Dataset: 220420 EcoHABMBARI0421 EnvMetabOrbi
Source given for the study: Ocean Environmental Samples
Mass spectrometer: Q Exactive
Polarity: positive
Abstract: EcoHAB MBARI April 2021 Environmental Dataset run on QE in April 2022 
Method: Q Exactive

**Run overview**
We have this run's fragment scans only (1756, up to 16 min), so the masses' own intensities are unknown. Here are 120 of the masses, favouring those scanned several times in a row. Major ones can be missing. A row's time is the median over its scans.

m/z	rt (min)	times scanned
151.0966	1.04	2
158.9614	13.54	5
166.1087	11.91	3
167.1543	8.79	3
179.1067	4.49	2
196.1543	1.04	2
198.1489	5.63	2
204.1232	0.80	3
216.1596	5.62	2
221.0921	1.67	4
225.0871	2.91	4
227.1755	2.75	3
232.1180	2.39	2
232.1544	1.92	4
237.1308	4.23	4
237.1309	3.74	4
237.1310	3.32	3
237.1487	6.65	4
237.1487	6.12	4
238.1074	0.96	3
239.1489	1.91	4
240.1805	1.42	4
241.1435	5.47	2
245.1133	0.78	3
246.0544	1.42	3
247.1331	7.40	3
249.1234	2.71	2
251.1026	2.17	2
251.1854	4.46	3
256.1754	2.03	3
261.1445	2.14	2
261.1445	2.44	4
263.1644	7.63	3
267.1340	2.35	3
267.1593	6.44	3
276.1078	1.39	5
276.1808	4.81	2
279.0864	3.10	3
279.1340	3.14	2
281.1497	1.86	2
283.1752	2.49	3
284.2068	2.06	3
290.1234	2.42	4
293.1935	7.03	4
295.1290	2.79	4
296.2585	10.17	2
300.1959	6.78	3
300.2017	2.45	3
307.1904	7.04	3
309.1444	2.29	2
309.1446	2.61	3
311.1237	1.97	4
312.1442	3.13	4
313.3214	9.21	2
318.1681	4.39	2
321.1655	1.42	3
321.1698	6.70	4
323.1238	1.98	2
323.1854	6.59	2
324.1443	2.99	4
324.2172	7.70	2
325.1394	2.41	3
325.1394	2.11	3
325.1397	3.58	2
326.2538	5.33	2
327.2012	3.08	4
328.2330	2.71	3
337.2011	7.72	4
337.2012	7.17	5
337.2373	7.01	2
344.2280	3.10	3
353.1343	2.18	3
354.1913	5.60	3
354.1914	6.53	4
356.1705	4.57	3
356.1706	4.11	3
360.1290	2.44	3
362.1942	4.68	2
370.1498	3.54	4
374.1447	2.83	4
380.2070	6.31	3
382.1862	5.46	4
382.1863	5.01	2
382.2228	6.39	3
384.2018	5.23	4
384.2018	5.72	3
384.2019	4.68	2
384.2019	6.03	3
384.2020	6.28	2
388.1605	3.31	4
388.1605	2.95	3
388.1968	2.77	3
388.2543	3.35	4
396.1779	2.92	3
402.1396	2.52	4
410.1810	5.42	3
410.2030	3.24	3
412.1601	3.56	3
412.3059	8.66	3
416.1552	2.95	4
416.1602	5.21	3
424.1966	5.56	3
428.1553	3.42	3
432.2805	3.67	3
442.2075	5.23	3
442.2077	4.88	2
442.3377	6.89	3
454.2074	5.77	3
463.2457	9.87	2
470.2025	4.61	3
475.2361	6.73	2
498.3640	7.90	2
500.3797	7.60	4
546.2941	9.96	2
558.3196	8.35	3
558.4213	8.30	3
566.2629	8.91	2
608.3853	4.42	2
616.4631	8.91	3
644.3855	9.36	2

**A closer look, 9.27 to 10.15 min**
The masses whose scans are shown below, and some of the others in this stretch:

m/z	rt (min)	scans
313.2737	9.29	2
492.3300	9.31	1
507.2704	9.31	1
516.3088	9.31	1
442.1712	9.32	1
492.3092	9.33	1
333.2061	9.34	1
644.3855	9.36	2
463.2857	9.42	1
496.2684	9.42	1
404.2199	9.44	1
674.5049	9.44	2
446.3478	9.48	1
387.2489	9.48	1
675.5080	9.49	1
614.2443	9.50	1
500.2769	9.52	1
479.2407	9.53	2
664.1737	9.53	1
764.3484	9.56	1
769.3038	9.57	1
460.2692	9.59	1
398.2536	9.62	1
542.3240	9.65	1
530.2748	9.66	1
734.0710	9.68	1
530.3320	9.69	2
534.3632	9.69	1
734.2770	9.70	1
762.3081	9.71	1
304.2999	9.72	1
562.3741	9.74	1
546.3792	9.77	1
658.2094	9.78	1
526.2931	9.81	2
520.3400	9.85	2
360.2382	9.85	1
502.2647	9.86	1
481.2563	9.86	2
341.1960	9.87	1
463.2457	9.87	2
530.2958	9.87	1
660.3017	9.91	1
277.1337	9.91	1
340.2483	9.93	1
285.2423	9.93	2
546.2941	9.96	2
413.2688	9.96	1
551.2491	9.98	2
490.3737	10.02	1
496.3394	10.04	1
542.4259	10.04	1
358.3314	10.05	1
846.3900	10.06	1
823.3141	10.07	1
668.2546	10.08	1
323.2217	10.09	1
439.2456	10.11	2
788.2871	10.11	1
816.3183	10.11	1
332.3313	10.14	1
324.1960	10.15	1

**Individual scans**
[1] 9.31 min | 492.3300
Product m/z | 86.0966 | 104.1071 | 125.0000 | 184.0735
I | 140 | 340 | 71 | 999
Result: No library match. Candidate ion formulas, none certain: C26H47NNaO6+, score 0.12. Small ions: 104.1071 C5H14NO+, 86.0966 C5H12N+. Possible markers: 104.1071 (choline).

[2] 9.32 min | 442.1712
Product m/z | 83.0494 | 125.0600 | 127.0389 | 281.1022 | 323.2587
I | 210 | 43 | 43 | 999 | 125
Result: Best ion formula, uncertain: C20H28NO10+.
Peaks:
- 83.0494 C5H7O+
- 125.0600 C7H9O2+
- 127.0389 C6H7O3+
- 281.1022 C14H17O6+

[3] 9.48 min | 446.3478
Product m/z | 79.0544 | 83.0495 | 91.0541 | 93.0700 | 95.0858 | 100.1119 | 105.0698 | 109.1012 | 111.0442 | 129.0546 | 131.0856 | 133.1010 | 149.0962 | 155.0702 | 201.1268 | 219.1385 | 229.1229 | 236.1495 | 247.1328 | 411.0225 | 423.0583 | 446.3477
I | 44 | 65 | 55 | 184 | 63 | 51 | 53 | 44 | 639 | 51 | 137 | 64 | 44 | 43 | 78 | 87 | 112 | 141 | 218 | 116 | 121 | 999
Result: Level 3: LDGTS 14:0 | C24H47NO6 | [M+H]+. Branching and the place of the chain on the backbone are not determined.
Peaks:
- 79.0544 C6H7+
- 83.0495 C5H7O+
- 91.0541 C7H7+
- 93.0700 C7H9+
- 95.0858 C7H11+
- 100.1119 C6H14N+
- 105.0698 C8H9+
- 109.1012 C8H13+
- 111.0442 C6H7O2+
- 129.0546 C6H9O3+
- 131.0856 C10H11+
- 133.1010 C10H13+
- 149.0962 C10H13O+
- 155.0702 C8H11O3+
- 201.1268 C14H17O+
- 219.1385 C14H19O2+
- 229.1229 C15H17O2+
- 236.1495 C10H22NO5+
- 446.3477 C24H48NO6+ (precursor)

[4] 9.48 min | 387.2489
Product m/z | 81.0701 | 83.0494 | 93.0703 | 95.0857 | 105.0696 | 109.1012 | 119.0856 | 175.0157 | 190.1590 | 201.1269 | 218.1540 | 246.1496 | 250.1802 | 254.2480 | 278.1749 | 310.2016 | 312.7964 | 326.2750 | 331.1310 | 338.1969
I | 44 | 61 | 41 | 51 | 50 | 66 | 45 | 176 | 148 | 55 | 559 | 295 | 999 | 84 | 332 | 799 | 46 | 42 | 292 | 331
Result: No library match. Candidate ion formulas, none certain: C19H35N2O6+, score 0.21. Small ions: 109.1012 C8H13+, 105.0696 C8H9+, 95.0857 C7H11+, 83.0494 C5H7O+.

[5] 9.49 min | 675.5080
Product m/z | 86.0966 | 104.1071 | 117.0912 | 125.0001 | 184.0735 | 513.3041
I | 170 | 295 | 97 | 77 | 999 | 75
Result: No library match. Candidate ion formulas, none certain: C36H72N2O7P+, score 0.36. Small ions: 117.0912 C6H13O2+, 104.1071 C5H14NO+, 86.0966 C5H12N+. Possible markers: 104.1071 (choline).

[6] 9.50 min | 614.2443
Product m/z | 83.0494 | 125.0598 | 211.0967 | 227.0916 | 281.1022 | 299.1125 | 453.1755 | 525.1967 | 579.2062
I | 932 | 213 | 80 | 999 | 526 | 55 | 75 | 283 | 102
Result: Best ion formula, uncertain: C28H40NO14+.
Peaks:
- 83.0494 C5H7O+
- 125.0598 C7H9O2+
- 211.0967 C11H15O4+
- 227.0916 C11H15O5+
- 281.1022 C14H17O6+
- 299.1125 C14H19O7+
- 453.1755 C22H29O10+
- 525.1967 C25H33O12+ (loss of C3H7NO2)
- 579.2062 C28H35O13+ (loss of H2O + NH3)
Chance of each structure for C28H36O14 [M+NH4]+:
- C=CC(=O)OCC(CO)(COC(=O)C=C)COC(=O)CC=CCC(=O)OCC(CO)(COC(=O)C=C)COC(=O)C=C 0.36
- other 0.64

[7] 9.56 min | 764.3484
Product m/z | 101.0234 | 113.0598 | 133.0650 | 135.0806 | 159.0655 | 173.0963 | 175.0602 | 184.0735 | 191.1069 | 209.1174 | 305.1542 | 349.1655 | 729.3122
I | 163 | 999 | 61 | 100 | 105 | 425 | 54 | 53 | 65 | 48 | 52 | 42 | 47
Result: Ion C38H54NO15+, likely [M+NH4]+ of C38H50O15; structure open.
Peaks:
- 101.0234 C4H5O3+
- 113.0598 C6H9O2+
- 133.0650 C9H9O+
- 135.0806 C9H11O+
- 159.0655 C7H11O4+
- 173.0963 C12H13O+
- 175.0602 C7H11O5+
- 191.1069 C12H15O2+
- 209.1174 C12H17O3+
- 305.1542 C21H21O2+
- 349.1655 C19H25O6+
- 729.3122 C38H49O14+ (loss of H2O + NH3)

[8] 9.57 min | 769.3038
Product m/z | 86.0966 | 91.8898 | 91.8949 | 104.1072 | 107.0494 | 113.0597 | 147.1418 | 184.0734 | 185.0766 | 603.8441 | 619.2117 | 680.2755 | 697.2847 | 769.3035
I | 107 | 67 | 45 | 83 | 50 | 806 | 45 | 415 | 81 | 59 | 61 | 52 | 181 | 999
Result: Elutes with scan 7, and the two masses fit one molecule, C38H50O15, as [M+NH4]+ there and [M+Na]+ here. Going by this scan only: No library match. Formula: undetermined. Small ions: 113.0597 C6H9O2+, 107.0494 C7H7O+, 104.1072 C5H14NO+, 86.0966 C5H12N+.

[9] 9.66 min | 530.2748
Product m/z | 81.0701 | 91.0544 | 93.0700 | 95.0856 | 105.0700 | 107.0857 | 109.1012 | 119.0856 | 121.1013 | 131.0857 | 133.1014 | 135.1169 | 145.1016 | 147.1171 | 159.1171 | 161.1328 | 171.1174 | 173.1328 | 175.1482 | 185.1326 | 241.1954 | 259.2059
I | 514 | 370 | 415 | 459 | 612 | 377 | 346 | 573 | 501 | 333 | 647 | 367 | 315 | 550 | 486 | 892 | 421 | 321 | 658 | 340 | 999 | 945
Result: Best ion formula, uncertain: C29H40NO8+.
Peaks:
- 81.0701 C6H9+
- 91.0544 C7H7+
- 93.0700 C7H9+
- 95.0856 C7H11+
- 105.0700 C8H9+
- 107.0857 C8H11+
- 109.1012 C8H13+
- 119.0856 C9H11+
- 121.1013 C9H13+
- 131.0857 C10H11+
- 133.1014 C10H13+
- 135.1169 C10H15+
- 145.1016 C11H13+
- 147.1171 C11H15+
- 159.1171 C12H15+
- 161.1328 C12H17+
- 171.1174 C13H15+
- 173.1328 C13H17+
- 175.1482 C13H19+
- 185.1326 C14H17+
- 241.1954 C18H25+
- 259.2059 C18H27O+

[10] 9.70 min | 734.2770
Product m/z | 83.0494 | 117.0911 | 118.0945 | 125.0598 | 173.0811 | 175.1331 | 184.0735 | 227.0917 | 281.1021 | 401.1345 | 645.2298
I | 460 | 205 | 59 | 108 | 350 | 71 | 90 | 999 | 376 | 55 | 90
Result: Best ion formula, uncertain: C34H44N3O15+.
Peaks:
- 83.0494 C5H7O+
- 117.0911 C6H13O2+
- 125.0598 C7H9O2+
- 173.0811 C8H13O4+
- 175.1331 C9H19O3+
- 227.0917 C11H15O5+
- 281.1021 C14H17O6+
- 401.1345 C20H21N2O7+
- 645.2298 C31H37N2O13+ (loss of C3H7NO2)
Chance of each structure for C34H40N2O15 [M+NH4]+:
- C=CC(=O)OCC(COC(=O)C=C)(COC(=O)C=C)COC(=O)Nc1ccc(C)c(NC(=O)OCC(CO)(COC(=O)C=C)COC(=O)C=C)c1 0.15
- C=CC(=O)OCC(CO)(COC(=O)C=C)COC(=O)Nc1cccc(C)c1NC(=O)OCC(COC(=O)C=C)(COC(=O)C=C)COC(=O)C=C 0.11
- other 0.74

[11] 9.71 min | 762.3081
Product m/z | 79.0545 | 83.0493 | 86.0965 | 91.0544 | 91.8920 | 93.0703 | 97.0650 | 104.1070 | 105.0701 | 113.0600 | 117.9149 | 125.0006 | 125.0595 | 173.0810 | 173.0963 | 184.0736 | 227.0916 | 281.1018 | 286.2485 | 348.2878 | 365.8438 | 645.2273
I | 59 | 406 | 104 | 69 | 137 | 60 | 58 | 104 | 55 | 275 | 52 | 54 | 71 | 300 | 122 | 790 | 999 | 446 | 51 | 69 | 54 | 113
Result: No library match. Formula: undetermined. Small ions: 173.0810 C8H13O4+, 125.0595 C7H9O2+, 113.0600 C6H9O2+, 105.0701 C8H9+, 104.1070 C5H14NO+, 97.0650 C6H9O+, 93.0703 C7H9+, 91.0544 C7H7+, 86.0965 C5H12N+, 83.0493 C5H7O+, 79.0545 C6H7+.

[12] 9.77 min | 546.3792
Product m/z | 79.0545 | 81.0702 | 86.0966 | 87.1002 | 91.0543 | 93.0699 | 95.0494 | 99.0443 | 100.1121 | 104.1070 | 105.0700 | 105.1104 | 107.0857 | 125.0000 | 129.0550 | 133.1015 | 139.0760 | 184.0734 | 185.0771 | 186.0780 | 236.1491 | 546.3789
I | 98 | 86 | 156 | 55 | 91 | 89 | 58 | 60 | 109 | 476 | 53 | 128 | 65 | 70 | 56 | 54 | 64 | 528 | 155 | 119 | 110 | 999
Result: Level 3: LDGTS 22:6 | C32H51NO6 | [M+H]+. The chain is known only by its carbons and double bonds.
Peaks:
- 79.0545 C6H7+
- 81.0702 C6H9+
- 91.0543 C7H7+
- 93.0699 C7H9+
- 95.0494 C6H7O+
- 99.0443 C5H7O2+
- 100.1121 C6H14N+
- 105.0700 C8H9+
- 107.0857 C8H11+
- 129.0550 C6H9O3+
- 133.1015 C10H13+
- 139.0760 C8H11O2+
- 236.1491 C10H22NO5+
- 546.3789 C32H52NO6+ (precursor)

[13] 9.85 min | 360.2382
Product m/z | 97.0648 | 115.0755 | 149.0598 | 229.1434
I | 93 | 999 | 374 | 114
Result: Best ion formula, uncertain: C18H34NO6+.
Peaks:
- 97.0648 C6H9O+
- 115.0755 C6H11O2+
- 149.0598 C9H9O2+
- 229.1434 C12H21O4+

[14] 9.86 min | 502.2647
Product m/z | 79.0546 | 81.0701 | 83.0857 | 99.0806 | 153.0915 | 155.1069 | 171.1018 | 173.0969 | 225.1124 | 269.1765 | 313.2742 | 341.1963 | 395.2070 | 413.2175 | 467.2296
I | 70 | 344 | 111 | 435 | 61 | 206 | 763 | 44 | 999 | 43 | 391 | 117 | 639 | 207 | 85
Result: Ion C24H40NO10+, likely [M+NH4]+ of C24H36O10; structure open.
Peaks:
- 79.0546 C6H7+
- 81.0701 C6H9+
- 83.0857 C6H11+
- 99.0806 C6H11O+
- 153.0915 C9H13O2+
- 155.1069 C9H15O2+
- 171.1018 C9H15O3+
- 173.0969 C12H13O+
- 225.1124 C12H17O4+
- 313.2742 C19H37O3+
- 341.1963 C18H29O6+
- 395.2070 C21H31O7+
- 413.2175 C21H33O8+ (loss of C3H7NO2)

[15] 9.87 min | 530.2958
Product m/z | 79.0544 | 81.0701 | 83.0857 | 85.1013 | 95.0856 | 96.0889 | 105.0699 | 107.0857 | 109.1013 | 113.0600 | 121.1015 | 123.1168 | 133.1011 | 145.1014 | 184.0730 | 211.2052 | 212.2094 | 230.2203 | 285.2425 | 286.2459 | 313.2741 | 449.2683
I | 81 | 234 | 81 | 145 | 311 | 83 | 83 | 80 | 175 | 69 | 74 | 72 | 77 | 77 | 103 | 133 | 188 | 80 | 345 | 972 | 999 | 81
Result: Best ion formula, uncertain: C26H44NO10+. Another ion of the same compound would help confirm this.
Peaks:
- 79.0544 C6H7+
- 81.0701 C6H9+
- 83.0857 C6H11+
- 85.1013 C6H13+
- 95.0856 C7H11+
- 105.0699 C8H9+
- 107.0857 C8H11+
- 109.1013 C8H13+
- 113.0600 C6H9O2+
- 121.1015 C9H13+
- 123.1168 C9H15+
- 133.1011 C10H13+
- 145.1014 C11H13+
- 211.2052 C14H27O+
- 285.2425 C17H33O3+
- 313.2741 C19H37O3+

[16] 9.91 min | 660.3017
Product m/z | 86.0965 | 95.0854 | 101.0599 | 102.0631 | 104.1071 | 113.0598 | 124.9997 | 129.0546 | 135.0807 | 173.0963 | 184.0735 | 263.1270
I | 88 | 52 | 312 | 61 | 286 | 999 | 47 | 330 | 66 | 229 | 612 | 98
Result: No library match. Formula: undetermined. Small ions: 135.0807 C9H11O+, 129.0546 C6H9O3+, 113.0598 C6H9O2+, 104.1071 C5H14NO+, 101.0599 C5H9O2+, 95.0854 C7H11+, 86.0965 C5H12N+. Possible markers: 104.1071 (choline).

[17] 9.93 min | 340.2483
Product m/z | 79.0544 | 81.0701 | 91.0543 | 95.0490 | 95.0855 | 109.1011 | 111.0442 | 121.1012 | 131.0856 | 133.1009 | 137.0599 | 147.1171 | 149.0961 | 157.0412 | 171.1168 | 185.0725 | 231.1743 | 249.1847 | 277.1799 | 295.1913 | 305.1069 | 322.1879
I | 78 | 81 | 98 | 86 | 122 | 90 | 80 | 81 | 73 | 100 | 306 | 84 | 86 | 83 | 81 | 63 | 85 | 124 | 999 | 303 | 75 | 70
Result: Composition C19H34NO4+; not identified further.
Peaks:
- 79.0544 C6H7+
- 81.0701 C6H9+
- 91.0543 C7H7+
- 95.0490 C6H7O+
- 95.0855 C7H11+
- 109.1011 C8H13+
- 111.0442 C6H7O2+
- 121.1012 C9H13+
- 131.0856 C10H11+
- 133.1009 C10H13+
- 137.0599 C8H9O2+
- 147.1171 C11H15+
- 149.0961 C10H13O+
- 171.1168 C13H15+
- 231.1743 C16H23O+
- 249.1847 C16H25O2+ (loss of C3H9NO2)
- 277.1799 C17H25O3+
- 295.1913 C17H27O4+ (loss of C2H7N)

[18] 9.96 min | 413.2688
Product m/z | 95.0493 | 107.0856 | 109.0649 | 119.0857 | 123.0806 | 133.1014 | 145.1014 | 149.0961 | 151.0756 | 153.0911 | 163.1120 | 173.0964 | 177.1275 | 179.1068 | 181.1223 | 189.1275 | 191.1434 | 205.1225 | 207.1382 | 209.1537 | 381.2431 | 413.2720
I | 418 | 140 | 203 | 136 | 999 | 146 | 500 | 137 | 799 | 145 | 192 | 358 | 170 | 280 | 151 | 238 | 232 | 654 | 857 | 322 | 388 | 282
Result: Composition C26H37O4+; not identified further.
Peaks:
- 95.0493 C6H7O+
- 107.0856 C8H11+
- 109.0649 C7H9O+
- 119.0857 C9H11+
- 123.0806 C8H11O+
- 133.1014 C10H13+
- 145.1014 C11H13+
- 149.0961 C10H13O+
- 151.0756 C9H11O2+
- 153.0911 C9H13O2+
- 163.1120 C11H15O+
- 173.0964 C12H13O+
- 177.1275 C12H17O+
- 179.1068 C11H15O2+
- 181.1223 C11H17O2+
- 189.1275 C13H17O+
- 191.1434 C13H19O+
- 205.1225 C13H17O2+
- 207.1382 C13H19O2+
- 209.1537 C13H21O2+
- 381.2431 C25H33O3+ (loss of CH4O)
- 413.2720 C26H37O4+ (precursor)

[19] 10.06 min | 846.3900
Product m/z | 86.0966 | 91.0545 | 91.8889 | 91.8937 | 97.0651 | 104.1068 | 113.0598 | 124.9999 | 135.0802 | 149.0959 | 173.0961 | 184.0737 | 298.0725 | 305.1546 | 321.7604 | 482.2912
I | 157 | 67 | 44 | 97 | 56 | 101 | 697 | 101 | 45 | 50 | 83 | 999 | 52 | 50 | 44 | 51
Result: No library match. Formula: undetermined. Small ions: 149.0959 C10H13O+, 113.0598 C6H9O2+, 104.1068 C5H14NO+, 97.0651 C6H9O+, 91.0545 C7H7+, 86.0966 C5H12N+.

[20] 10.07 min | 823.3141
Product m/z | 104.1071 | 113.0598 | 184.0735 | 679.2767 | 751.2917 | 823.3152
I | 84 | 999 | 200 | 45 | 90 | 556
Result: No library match. Formula: undetermined. Small ions: 113.0598 C6H9O2+, 104.1071 C5H14NO+.

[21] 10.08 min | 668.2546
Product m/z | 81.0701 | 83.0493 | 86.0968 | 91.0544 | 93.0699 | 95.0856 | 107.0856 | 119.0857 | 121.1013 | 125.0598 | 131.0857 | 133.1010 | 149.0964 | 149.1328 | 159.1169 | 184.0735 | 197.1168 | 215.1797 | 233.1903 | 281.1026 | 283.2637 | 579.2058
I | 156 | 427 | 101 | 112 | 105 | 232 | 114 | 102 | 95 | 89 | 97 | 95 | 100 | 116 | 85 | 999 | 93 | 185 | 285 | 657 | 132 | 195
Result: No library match. Candidate ion formulas, none certain: C31H42NO15+, score 0.81. Assuming C31H42NO15+: assigned ions: 283.2637 C18H35O2+, 281.1026 C14H17O6+, 233.1903 C16H25O+, 215.1797 C16H23+, 197.1168 C11H17O3+, 159.1169 C12H15+, 149.1328 C11H17+, 149.0964 C10H13O+, 133.1010 C10H13+, 131.0857 C10H11+, 125.0598 C7H9O2+, 121.1013 C9H13+, 119.0857 C9H11+, 107.0856 C8H11+, 95.0856 C7H11+, 93.0699 C7H9+, 91.0544 C7H7+, 83.0493 C5H7O+, 81.0701 C6H9+.

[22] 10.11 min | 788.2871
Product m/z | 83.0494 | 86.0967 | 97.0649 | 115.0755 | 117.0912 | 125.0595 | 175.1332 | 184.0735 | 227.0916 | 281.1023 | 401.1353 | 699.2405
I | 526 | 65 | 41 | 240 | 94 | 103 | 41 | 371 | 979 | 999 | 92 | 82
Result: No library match. Formula: undetermined. Small ions: 125.0595 C7H9O2+, 117.0912 C6H13O2+, 115.0755 C6H11O2+, 86.0967 C5H12N+, 83.0494 C5H7O+.

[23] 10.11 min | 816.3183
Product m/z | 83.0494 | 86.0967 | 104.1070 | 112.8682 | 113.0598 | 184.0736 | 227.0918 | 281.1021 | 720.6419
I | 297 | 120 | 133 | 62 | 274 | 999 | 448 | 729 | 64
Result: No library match. Formula: undetermined. Small ions: 113.0598 C6H9O2+, 104.1070 C5H14NO+, 86.0967 C5H12N+, 83.0494 C5H7O+.

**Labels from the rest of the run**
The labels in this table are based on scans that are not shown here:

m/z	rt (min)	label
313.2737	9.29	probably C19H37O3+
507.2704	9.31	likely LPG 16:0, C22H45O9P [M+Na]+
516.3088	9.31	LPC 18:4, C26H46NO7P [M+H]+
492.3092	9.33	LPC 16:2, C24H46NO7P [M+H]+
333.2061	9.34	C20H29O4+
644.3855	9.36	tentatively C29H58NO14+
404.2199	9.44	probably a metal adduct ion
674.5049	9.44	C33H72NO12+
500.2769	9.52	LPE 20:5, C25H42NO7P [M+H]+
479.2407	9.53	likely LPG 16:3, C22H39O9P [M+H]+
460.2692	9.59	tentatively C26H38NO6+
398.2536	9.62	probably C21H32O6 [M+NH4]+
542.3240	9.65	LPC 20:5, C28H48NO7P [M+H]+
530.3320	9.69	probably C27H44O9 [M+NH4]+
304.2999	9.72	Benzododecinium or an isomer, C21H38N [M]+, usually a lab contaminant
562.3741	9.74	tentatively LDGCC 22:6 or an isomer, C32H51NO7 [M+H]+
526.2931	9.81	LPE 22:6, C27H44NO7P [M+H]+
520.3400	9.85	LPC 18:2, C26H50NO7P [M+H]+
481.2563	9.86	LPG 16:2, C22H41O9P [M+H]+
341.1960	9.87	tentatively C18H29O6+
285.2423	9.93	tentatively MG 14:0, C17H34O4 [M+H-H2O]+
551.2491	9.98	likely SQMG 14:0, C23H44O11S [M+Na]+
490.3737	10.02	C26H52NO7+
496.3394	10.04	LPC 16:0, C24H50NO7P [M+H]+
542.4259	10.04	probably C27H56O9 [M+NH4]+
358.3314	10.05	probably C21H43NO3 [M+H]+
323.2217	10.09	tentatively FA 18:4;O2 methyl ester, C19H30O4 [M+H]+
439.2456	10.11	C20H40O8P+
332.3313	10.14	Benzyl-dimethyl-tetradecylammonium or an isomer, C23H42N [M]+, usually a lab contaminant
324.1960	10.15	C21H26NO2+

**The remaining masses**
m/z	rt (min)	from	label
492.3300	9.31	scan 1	unknown
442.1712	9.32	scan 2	tentatively C20H28NO10+
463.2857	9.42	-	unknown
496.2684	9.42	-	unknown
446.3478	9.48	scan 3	LDGTS 14:0, C24H47NO6 [M+H]+
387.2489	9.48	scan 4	unknown
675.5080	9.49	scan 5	unknown
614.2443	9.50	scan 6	tentatively C28H40NO14+
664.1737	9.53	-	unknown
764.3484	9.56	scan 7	probably C38H50O15 [M+NH4]+
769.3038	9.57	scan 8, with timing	probably [M+Na]+ of the molecule that gives 764.3484 (C38H50O15)
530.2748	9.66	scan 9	tentatively C29H40NO8+
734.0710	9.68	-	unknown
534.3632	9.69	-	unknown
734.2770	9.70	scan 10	tentatively C34H44N3O15+
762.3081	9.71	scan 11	unknown
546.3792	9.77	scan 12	LDGTS 22:6, C32H51NO6 [M+H]+
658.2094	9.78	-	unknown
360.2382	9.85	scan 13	tentatively C18H34NO6+
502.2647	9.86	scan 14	probably C24H36O10 [M+NH4]+
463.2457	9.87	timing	probably [M+H-H2O]+ of the molecule that gives 481.2563 (LPG 16:2)
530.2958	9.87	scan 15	tentatively C26H44NO10+
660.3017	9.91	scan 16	unknown
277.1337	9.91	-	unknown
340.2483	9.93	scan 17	C19H34NO4+
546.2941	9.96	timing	probably [M+NH4]+ of the molecule that gives 551.2491 (likely SQMG 14:0)
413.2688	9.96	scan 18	C26H37O4+
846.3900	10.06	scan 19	unknown
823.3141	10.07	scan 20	unknown
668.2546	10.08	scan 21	unknown
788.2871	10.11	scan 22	unknown
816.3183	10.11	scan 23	unknown

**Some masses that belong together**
- At 9.56 min, 2 masses probably come from one molecule, C38H50O15: 764.3484 [M+NH4]+ and 769.3038 [M+Na]+.
- At 9.86 min, 2 masses probably come from one molecule, LPG 16:2 (C22H41O9P): 481.2563 [M+H]+ and 463.2457 [M+H-H2O]+.
- At 9.98 min, 2 masses probably come from one molecule, likely SQMG 14:0 (C23H44O11S): 551.2491 [M+Na]+ and 546.2941 [M+NH4]+.